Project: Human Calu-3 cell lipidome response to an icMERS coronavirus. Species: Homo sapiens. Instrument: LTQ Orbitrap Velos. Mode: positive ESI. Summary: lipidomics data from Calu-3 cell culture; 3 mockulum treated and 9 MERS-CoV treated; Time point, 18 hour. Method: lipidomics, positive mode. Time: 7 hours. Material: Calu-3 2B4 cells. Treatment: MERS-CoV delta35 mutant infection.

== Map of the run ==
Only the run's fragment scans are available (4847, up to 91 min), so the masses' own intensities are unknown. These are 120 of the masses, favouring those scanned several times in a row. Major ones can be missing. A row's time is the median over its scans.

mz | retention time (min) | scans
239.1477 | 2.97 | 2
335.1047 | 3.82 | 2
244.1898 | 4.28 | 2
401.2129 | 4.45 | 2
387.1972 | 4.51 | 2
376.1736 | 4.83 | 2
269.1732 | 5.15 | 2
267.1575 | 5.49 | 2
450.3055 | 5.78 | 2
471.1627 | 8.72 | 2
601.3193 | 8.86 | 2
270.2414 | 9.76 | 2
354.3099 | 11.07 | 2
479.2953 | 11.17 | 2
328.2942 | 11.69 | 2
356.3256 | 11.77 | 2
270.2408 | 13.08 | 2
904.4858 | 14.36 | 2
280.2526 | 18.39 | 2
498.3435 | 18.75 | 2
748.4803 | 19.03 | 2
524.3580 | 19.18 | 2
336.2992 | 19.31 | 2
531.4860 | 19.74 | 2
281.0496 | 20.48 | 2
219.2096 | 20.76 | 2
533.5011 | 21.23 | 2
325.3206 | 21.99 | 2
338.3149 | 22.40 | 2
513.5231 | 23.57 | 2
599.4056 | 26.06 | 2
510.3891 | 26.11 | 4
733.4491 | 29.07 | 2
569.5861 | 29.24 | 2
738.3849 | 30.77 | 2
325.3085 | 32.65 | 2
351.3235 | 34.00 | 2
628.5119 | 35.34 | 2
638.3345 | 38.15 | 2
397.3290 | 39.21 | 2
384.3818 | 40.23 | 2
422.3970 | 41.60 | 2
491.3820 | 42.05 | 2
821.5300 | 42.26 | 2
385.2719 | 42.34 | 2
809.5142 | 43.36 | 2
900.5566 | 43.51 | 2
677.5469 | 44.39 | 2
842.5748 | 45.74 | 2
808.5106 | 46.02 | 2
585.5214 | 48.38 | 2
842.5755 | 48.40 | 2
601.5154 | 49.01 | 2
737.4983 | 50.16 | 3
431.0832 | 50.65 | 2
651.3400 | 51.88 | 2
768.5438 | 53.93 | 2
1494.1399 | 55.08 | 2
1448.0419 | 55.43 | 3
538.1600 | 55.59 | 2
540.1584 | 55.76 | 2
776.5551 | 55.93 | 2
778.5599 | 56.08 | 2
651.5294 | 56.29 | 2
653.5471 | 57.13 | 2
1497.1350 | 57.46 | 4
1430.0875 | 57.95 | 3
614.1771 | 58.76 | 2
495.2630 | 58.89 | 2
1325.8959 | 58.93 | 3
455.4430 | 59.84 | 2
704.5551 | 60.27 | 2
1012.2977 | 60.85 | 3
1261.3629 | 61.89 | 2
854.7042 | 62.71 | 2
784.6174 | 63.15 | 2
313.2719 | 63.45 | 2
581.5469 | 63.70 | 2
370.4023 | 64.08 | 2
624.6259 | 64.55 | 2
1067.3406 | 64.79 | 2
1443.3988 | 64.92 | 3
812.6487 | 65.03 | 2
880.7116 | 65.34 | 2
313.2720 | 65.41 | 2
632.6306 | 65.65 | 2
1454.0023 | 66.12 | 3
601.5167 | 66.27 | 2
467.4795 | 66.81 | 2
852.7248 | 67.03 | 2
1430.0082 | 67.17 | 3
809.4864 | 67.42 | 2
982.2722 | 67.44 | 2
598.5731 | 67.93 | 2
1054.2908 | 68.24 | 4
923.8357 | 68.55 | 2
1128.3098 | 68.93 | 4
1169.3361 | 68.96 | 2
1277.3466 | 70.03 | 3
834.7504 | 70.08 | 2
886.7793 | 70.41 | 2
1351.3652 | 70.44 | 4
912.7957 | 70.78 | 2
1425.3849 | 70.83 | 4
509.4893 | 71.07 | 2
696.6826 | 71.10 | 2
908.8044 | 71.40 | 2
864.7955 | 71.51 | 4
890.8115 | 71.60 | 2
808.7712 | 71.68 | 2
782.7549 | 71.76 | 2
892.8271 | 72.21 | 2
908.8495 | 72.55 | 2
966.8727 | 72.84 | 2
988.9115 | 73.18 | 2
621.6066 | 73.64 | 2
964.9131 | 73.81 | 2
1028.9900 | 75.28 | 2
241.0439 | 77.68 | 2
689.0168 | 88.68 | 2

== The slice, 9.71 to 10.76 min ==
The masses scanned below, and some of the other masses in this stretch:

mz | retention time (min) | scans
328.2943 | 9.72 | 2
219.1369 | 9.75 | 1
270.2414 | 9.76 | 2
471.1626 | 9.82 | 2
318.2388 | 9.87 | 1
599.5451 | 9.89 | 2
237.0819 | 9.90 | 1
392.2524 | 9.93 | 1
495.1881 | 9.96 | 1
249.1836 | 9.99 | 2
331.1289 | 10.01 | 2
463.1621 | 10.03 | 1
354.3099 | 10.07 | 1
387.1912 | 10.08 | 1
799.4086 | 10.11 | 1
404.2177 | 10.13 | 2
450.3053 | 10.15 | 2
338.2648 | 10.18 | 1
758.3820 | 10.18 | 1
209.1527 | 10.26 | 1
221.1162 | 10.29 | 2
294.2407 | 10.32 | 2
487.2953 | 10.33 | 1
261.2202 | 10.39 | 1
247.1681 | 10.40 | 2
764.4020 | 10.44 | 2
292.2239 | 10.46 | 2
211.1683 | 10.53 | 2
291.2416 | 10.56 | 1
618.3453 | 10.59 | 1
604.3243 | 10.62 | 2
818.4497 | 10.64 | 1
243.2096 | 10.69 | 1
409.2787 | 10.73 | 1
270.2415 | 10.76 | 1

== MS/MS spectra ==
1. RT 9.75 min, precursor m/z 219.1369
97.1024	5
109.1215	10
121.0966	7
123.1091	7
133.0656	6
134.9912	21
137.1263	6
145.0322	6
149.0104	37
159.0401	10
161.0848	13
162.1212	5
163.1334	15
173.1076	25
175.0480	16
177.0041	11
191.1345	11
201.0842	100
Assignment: The ion is C14H19O2+. A better scan would help confirm this. Much of the strong signal is not assigned to this ion.

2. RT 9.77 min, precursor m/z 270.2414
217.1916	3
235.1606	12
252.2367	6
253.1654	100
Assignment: Best ion formula, uncertain: C16H32NO2+. Much of the strong signal is not assigned to this ion.

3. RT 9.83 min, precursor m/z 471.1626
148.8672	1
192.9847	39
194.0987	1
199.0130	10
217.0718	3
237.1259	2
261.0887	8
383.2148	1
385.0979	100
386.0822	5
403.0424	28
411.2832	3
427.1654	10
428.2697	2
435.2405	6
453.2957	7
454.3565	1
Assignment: Best ion formula, uncertain: C25H27O9+. Another ion of the same compound would help confirm this. Much of the strong signal is not assigned to this ion.

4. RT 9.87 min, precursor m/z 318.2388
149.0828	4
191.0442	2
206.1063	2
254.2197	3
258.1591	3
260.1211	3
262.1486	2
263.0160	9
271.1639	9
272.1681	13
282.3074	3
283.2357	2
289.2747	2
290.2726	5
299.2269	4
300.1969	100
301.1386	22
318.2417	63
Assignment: The ion is C18H33NNaO2+. Another ion of the same compound would help confirm this. Much of the strong signal is not assigned to this ion.

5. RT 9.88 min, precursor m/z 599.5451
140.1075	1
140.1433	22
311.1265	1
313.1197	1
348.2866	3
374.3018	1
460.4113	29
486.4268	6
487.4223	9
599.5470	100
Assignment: C35H67N8+; most likely C35H66N8 as [M+H]+. No structure assigned. Likely class: Organonitrogen compounds.
Possible structures for C35H66N8 [M+H]+ (probability): CC(C)(C)CC(C)(C)Nc1nc2nc(n1)N(C1CC(C)(C)NC(C)(C)C1)CCCCCCN2C1CC(C)(C)NC(C)(C)C1, p=25%; Cc1nc(NC2CCCCC2)nc(N(CCCCCCN(C)C2CC(C)(C)NC(C)(C)C2)C2CC(C)(C)NC(C)(C)C2)n1, p=6%; not listed, p=69%
Annotated peaks: 599.5470: C35H67N8+ (precursor); 487.4223: C27H51N8+ (C8H16 lost); 486.4268: C28H52N7+ (C7H15N lost); 460.4113: C26H50N7+ (C9H17N lost); 348.2866: C18H34N7+; 140.1433: C9H18N+

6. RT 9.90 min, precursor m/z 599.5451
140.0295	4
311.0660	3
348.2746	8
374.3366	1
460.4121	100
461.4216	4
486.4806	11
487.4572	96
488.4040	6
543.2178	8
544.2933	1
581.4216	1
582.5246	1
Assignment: The ion is C35H67N8+. A better scan would help confirm this.

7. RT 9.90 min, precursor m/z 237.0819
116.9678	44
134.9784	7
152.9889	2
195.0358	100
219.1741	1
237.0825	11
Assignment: Reads as inorganic or metal-containing ion.

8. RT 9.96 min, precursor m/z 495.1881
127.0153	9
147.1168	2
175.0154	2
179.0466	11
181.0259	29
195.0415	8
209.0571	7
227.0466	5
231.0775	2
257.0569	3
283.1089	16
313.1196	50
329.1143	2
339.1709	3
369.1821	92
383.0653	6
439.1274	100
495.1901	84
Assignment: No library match. Formula candidates: C21H37O9P2+ 0.82. Top candidate: [M+H]+ of C21H36O9P2. Under C21H37O9P2+: fragment formulas: 439.1274 C17H29O9P2+, 383.0653 C13H21O9P2+, 369.1821 C19H30O5P+, 313.1196 C15H22O5P+, 283.1089 C14H20O4P+, 227.0466 C10H12O4P+, 209.0571 C7H14O5P+, 195.0415 C6H12O5P+, 181.0259 C5H10O5P+, 179.0466 C6H12O4P+, 127.0153 C2H8O4P+. Mass differences fit C4H8 to 439.1274.

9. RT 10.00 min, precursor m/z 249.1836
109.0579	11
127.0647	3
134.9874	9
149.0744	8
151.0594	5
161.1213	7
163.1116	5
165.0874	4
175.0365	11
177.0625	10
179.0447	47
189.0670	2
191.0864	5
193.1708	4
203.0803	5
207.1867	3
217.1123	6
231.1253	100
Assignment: The ion is C16H25O2+. A better scan would help confirm this. Much of the strong signal is not assigned to this ion.

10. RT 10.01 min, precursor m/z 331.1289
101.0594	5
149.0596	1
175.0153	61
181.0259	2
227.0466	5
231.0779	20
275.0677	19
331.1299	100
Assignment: Best ion formula, uncertain: C15H24O6P+.
Possible structures for C15H23O6P [M+H]+ (probability): CCCCOP(=O)(OCC1(CO)COC1)Oc1ccccc1 (in silico), p=15%; not listed, p=85%
Annotated peaks: 331.1299: C15H24O6P+ (precursor); 275.0677: C11H16O6P+ (C4H8 lost); 231.0779: C10H16O4P+ (C5H8O2 lost); 227.0466: C10H12O4P+ (C5H12O2 lost); 175.0153: C6H8O4P+ (C9H16O2 lost); 101.0594: C5H9O2+

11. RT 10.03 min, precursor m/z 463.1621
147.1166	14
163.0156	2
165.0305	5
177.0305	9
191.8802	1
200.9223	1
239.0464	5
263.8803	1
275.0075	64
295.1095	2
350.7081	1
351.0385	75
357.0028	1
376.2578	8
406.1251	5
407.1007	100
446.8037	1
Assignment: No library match. Formula candidates: C20H33O8P2+ 0.37. Mass differences fit C4H8 to 407.1007. Small ions: 147.1166 C11H15+.

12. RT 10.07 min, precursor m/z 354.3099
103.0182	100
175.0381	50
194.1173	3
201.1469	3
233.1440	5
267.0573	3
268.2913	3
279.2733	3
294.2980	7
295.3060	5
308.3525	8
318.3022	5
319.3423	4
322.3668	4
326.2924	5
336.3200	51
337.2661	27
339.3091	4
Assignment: Reads as siloxane background ion. A better scan would help confirm this.

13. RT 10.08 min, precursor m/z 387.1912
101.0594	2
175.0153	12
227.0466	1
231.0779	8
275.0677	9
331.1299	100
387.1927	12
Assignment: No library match. Formula candidates: C19H32O6P+ 0.56; C24H28NaO3+ 0.09. Under C19H32O6P+: peaks explained: 331.1299 C15H24O6P+, 275.0677 C11H16O6P+, 231.0779 C10H16O4P+, 175.0153 C6H8O4P+. Mass differences fit C4H8 to 331.1299.

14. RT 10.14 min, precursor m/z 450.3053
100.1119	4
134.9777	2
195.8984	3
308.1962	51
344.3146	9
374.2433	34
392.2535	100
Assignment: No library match. Formula: undetermined.

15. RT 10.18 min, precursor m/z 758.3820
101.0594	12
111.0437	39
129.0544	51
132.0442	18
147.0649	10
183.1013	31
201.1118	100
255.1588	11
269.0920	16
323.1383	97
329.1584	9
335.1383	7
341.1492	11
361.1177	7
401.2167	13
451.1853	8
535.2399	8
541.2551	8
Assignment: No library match. Formula candidates: C39H56N3O12+ 0.13. Small ions: 129.0544 C6H9O3+, 111.0437 C6H7O2+, 101.0594 C5H9O2+.

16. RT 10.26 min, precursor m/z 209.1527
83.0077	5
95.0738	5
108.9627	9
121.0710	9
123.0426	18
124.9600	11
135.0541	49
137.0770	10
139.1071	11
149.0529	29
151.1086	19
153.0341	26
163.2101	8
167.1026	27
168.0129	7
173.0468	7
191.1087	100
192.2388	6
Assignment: The ion is C13H21O2+. A better scan would help confirm this. Much of the strong signal is not assigned to this ion.

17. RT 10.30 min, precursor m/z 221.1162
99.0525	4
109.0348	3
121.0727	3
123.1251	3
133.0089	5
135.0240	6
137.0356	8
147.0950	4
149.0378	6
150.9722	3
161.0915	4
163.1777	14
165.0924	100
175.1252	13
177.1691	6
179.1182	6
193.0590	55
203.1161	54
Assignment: The ion is C13H17O3+. A better scan would help confirm this. Much of the strong signal is not assigned to this ion.

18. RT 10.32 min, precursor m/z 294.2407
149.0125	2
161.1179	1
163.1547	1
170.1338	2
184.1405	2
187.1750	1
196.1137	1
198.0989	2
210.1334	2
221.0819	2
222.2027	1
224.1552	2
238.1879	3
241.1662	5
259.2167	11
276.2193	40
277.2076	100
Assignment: The ion is C18H32NO2+. A better scan would help confirm this. Much of the strong signal is not assigned to this ion.

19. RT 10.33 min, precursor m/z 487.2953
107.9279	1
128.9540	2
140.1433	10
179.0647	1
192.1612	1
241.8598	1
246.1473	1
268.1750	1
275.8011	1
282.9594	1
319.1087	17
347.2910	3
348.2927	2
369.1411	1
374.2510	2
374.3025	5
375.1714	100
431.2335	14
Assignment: [M+H]+ of C29H43O4P; best candidate, uncertain: CC(C)(C)c1cc2c(c(C(C)(C)C)c1)OP(=O)(O)Oc1c(cc(C(C)(C)C)cc1C(C)(C)C)C2.
Possible structures for C29H43O4P [M+H]+ (probability): CC(C)(C)c1cc2c(c(C(C)(C)C)c1)OP(=O)(O)Oc1c(cc(C(C)(C)C)cc1C(C)(C)C)C2, p=51%; not listed, p=49%
Annotated peaks: 431.2335: C25H36O4P+ (C4H8 lost); 375.1714: C21H28O4P+ (C8H16 lost); 319.1087: C17H20O4P+ (C12H24 lost)

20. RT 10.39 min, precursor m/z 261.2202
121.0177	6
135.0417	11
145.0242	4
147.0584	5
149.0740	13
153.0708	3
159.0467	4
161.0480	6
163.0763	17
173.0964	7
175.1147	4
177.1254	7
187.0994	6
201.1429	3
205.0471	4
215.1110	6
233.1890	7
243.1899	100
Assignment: The ion is C18H29O+. A better scan would help confirm this. Much of the strong signal is not assigned to this ion.

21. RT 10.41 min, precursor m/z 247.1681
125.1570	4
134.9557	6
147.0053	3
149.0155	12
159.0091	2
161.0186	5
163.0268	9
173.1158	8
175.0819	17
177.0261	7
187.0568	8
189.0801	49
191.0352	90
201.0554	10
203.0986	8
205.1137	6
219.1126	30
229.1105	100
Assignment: The ion is C16H23O2+. A better scan would help confirm this. Much of the strong signal is not assigned to this ion.

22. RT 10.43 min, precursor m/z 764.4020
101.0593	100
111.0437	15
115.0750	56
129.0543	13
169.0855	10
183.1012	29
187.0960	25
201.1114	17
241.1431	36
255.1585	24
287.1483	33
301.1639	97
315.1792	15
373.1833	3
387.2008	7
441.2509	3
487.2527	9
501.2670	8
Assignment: Best ion formula, uncertain: C36H62NO16+.
Annotated peaks: 501.2670: C25H41O10+; 487.2527: C24H39O10+; 387.2008: C19H31O8+; 315.1792: C16H27O6+; 301.1639: C15H25O6+; 287.1483: C14H23O6+; 255.1585: C14H23O4+; 241.1431: C13H21O4+; 201.1114: C10H17O4+; 187.0960: C9H15O4+; 183.1012: C10H15O3+; 169.0855: C9H13O3+; 129.0543: C6H9O3+; 115.0750: C6H11O2+; 111.0437: C6H7O2+; 101.0593: C5H9O2+

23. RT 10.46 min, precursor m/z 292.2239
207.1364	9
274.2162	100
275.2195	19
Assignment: Best ion formula, uncertain: C16H31NNaO2+. Another ion of the same compound would help confirm this.

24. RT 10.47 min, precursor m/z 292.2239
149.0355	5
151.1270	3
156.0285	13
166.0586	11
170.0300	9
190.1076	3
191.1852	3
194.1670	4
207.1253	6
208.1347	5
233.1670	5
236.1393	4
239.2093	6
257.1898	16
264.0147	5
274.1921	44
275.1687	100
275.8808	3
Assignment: Best ion formula, uncertain: C16H31NNaO2+. Another ion of the same compound would help confirm this.

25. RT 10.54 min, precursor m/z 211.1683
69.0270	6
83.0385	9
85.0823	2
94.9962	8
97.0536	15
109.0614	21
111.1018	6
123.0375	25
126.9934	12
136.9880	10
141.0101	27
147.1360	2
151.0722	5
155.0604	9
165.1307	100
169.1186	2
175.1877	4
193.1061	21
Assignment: Best ion formula, uncertain: C13H23O2+. A better scan would help confirm this. Much of the strong signal is not assigned to this ion.

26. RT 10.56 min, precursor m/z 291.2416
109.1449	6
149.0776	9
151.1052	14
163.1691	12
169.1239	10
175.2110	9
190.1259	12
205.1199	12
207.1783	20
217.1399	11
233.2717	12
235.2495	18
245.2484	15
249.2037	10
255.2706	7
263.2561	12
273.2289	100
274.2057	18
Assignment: Best ion formula, uncertain: C18H31N2O+. A better scan would help confirm this.

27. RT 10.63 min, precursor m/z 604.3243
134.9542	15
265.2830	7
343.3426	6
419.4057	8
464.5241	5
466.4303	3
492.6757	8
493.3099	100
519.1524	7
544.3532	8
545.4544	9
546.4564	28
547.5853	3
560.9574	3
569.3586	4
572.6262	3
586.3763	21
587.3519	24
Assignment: [M+NH4]+ of C36H42O7, probably CC(C)(c1ccc(O)cc1)c1ccc(OCC(O)COc2ccc(C(C)(C)c3ccc(OCC(O)CO)cc3)cc2)cc1. A better scan would help confirm this.
Possible structures for C36H42O7 [M+NH4]+ (probability): CC(C)(c1ccc(O)cc1)c1ccc(OCC(O)COc2ccc(C(C)(C)c3ccc(OCC(O)CO)cc3)cc2)cc1, p=70%; not listed, p=30%
Annotated peaks: 493.3099: C35H41O2+ (CH5NO5 lost)

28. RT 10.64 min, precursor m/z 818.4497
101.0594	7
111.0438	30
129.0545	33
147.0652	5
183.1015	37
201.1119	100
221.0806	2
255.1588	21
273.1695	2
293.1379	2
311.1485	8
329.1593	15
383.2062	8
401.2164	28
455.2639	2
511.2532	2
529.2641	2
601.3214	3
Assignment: [M+NH4]+ of C40H64O16; best candidate, uncertain: O=C1CCCCC(=O)OCCCCOC(=O)CCCCC(=O)OCCCCOC(=O)CCCCC(=O)OCCCCOC(=O)CCCCC(=O)OCCCCO1.
Possible structures for C40H64O16 [M+NH4]+ (probability): O=C1CCCCC(=O)OCCCCOC(=O)CCCCC(=O)OCCCCOC(=O)CCCCC(=O)OCCCCOC(=O)CCCCC(=O)OCCCCO1, p=61%; not listed, p=39%
Annotated peaks: 401.2164: C20H33O8+; 383.2062: C20H31O7+; 329.1593: C16H25O7+; 311.1485: C16H23O6+; 255.1588: C14H23O4+; 201.1119: C10H17O4+; 183.1015: C10H15O3+; 147.0652: C6H11O4+; 129.0545: C6H9O3+; 111.0438: C6H7O2+; 101.0594: C5H9O2+

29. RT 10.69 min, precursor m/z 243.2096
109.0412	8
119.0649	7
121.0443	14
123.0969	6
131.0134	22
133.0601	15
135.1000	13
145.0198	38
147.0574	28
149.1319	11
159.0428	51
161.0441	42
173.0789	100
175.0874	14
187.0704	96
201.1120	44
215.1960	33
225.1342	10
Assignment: The ion is C18H27+. A better scan would help confirm this. Much of the strong signal is not assigned to this ion.

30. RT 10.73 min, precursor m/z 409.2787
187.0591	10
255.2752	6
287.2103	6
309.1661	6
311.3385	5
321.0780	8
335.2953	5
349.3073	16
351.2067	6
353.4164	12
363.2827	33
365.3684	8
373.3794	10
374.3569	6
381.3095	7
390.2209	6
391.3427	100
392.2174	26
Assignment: Best ion formula, uncertain: C21H37N4O4+. Another ion of the same compound would help confirm this. Much of the strong signal is not assigned to this ion.

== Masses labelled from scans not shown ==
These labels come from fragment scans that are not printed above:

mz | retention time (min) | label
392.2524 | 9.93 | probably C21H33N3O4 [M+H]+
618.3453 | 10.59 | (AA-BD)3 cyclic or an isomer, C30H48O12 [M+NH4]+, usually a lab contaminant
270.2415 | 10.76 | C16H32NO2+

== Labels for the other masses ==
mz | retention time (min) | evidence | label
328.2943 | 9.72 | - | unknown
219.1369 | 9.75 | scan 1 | probably C14H19O2+ (the spectrum may be mixed)
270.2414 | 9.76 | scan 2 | tentatively C16H32NO2+ (the spectrum may be mixed)
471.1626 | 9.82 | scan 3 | tentatively C25H27O9+ (the spectrum may be mixed)
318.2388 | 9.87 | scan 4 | probably C18H33NNaO2+ (the spectrum may be mixed)
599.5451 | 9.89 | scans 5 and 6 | probably C35H66N8 [M+H]+
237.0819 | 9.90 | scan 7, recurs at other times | probably an inorganic or metal-containing ion (perhaps background, or a peak's tail)
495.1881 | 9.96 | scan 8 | unknown
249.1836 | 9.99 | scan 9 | probably C16H25O2+ (the spectrum may be mixed)
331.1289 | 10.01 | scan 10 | tentatively C15H24O6P+
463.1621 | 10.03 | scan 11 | unknown
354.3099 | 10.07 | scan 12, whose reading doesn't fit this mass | unknown
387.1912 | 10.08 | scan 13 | unknown
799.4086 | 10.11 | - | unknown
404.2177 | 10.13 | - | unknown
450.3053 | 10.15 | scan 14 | unknown
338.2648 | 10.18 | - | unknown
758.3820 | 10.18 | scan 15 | unknown
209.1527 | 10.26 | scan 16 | probably C13H21O2+ (the spectrum may be mixed)
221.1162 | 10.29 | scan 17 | probably C13H17O3+ (the spectrum may be mixed)
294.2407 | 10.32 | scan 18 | probably C18H32NO2+ (the spectrum may be mixed)
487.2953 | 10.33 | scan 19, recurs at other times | tentatively CC(C)(C)c1cc2c(c(C(C)(C)C)c1)OP(=O)(O)Oc1c(cc(C(C)(C)C)cc1C(C)(C)C)C2, C29H43O4P [M+H]+, usually a lab contaminant (perhaps background, or a peak's tail)
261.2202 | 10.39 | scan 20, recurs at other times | probably C18H29O+ (the spectrum may be mixed) (perhaps background, or a peak's tail)
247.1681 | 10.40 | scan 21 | probably C16H23O2+ (the spectrum may be mixed)
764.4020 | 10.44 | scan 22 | tentatively C36H62NO16+
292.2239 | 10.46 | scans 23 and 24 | tentatively C16H31NNaO2+
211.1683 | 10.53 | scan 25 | tentatively C13H23O2+ (the spectrum may be mixed)
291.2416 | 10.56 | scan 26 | tentatively C18H31N2O+
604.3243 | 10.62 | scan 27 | likely CC(C)(c1ccc(O)cc1)c1ccc(OCC(O)COc2ccc(C(C)(C)c3ccc(OCC(O)CO)cc3)cc2)cc1, C36H42O7 [M+NH4]+, usually a lab contaminant
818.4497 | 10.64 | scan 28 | tentatively O=C1CCCCC(=O)OCCCCOC(=O)CCCCC(=O)OCCCCOC(=O)CCCCC(=O)OCCCCOC(=O)CCCCC(=O)OCCCCO1, C40H64O16 [M+NH4]+, usually a lab contaminant
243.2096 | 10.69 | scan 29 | probably C18H27+ (the spectrum may be mixed)
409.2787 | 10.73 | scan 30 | tentatively C21H37N4O4+ (the spectrum may be mixed)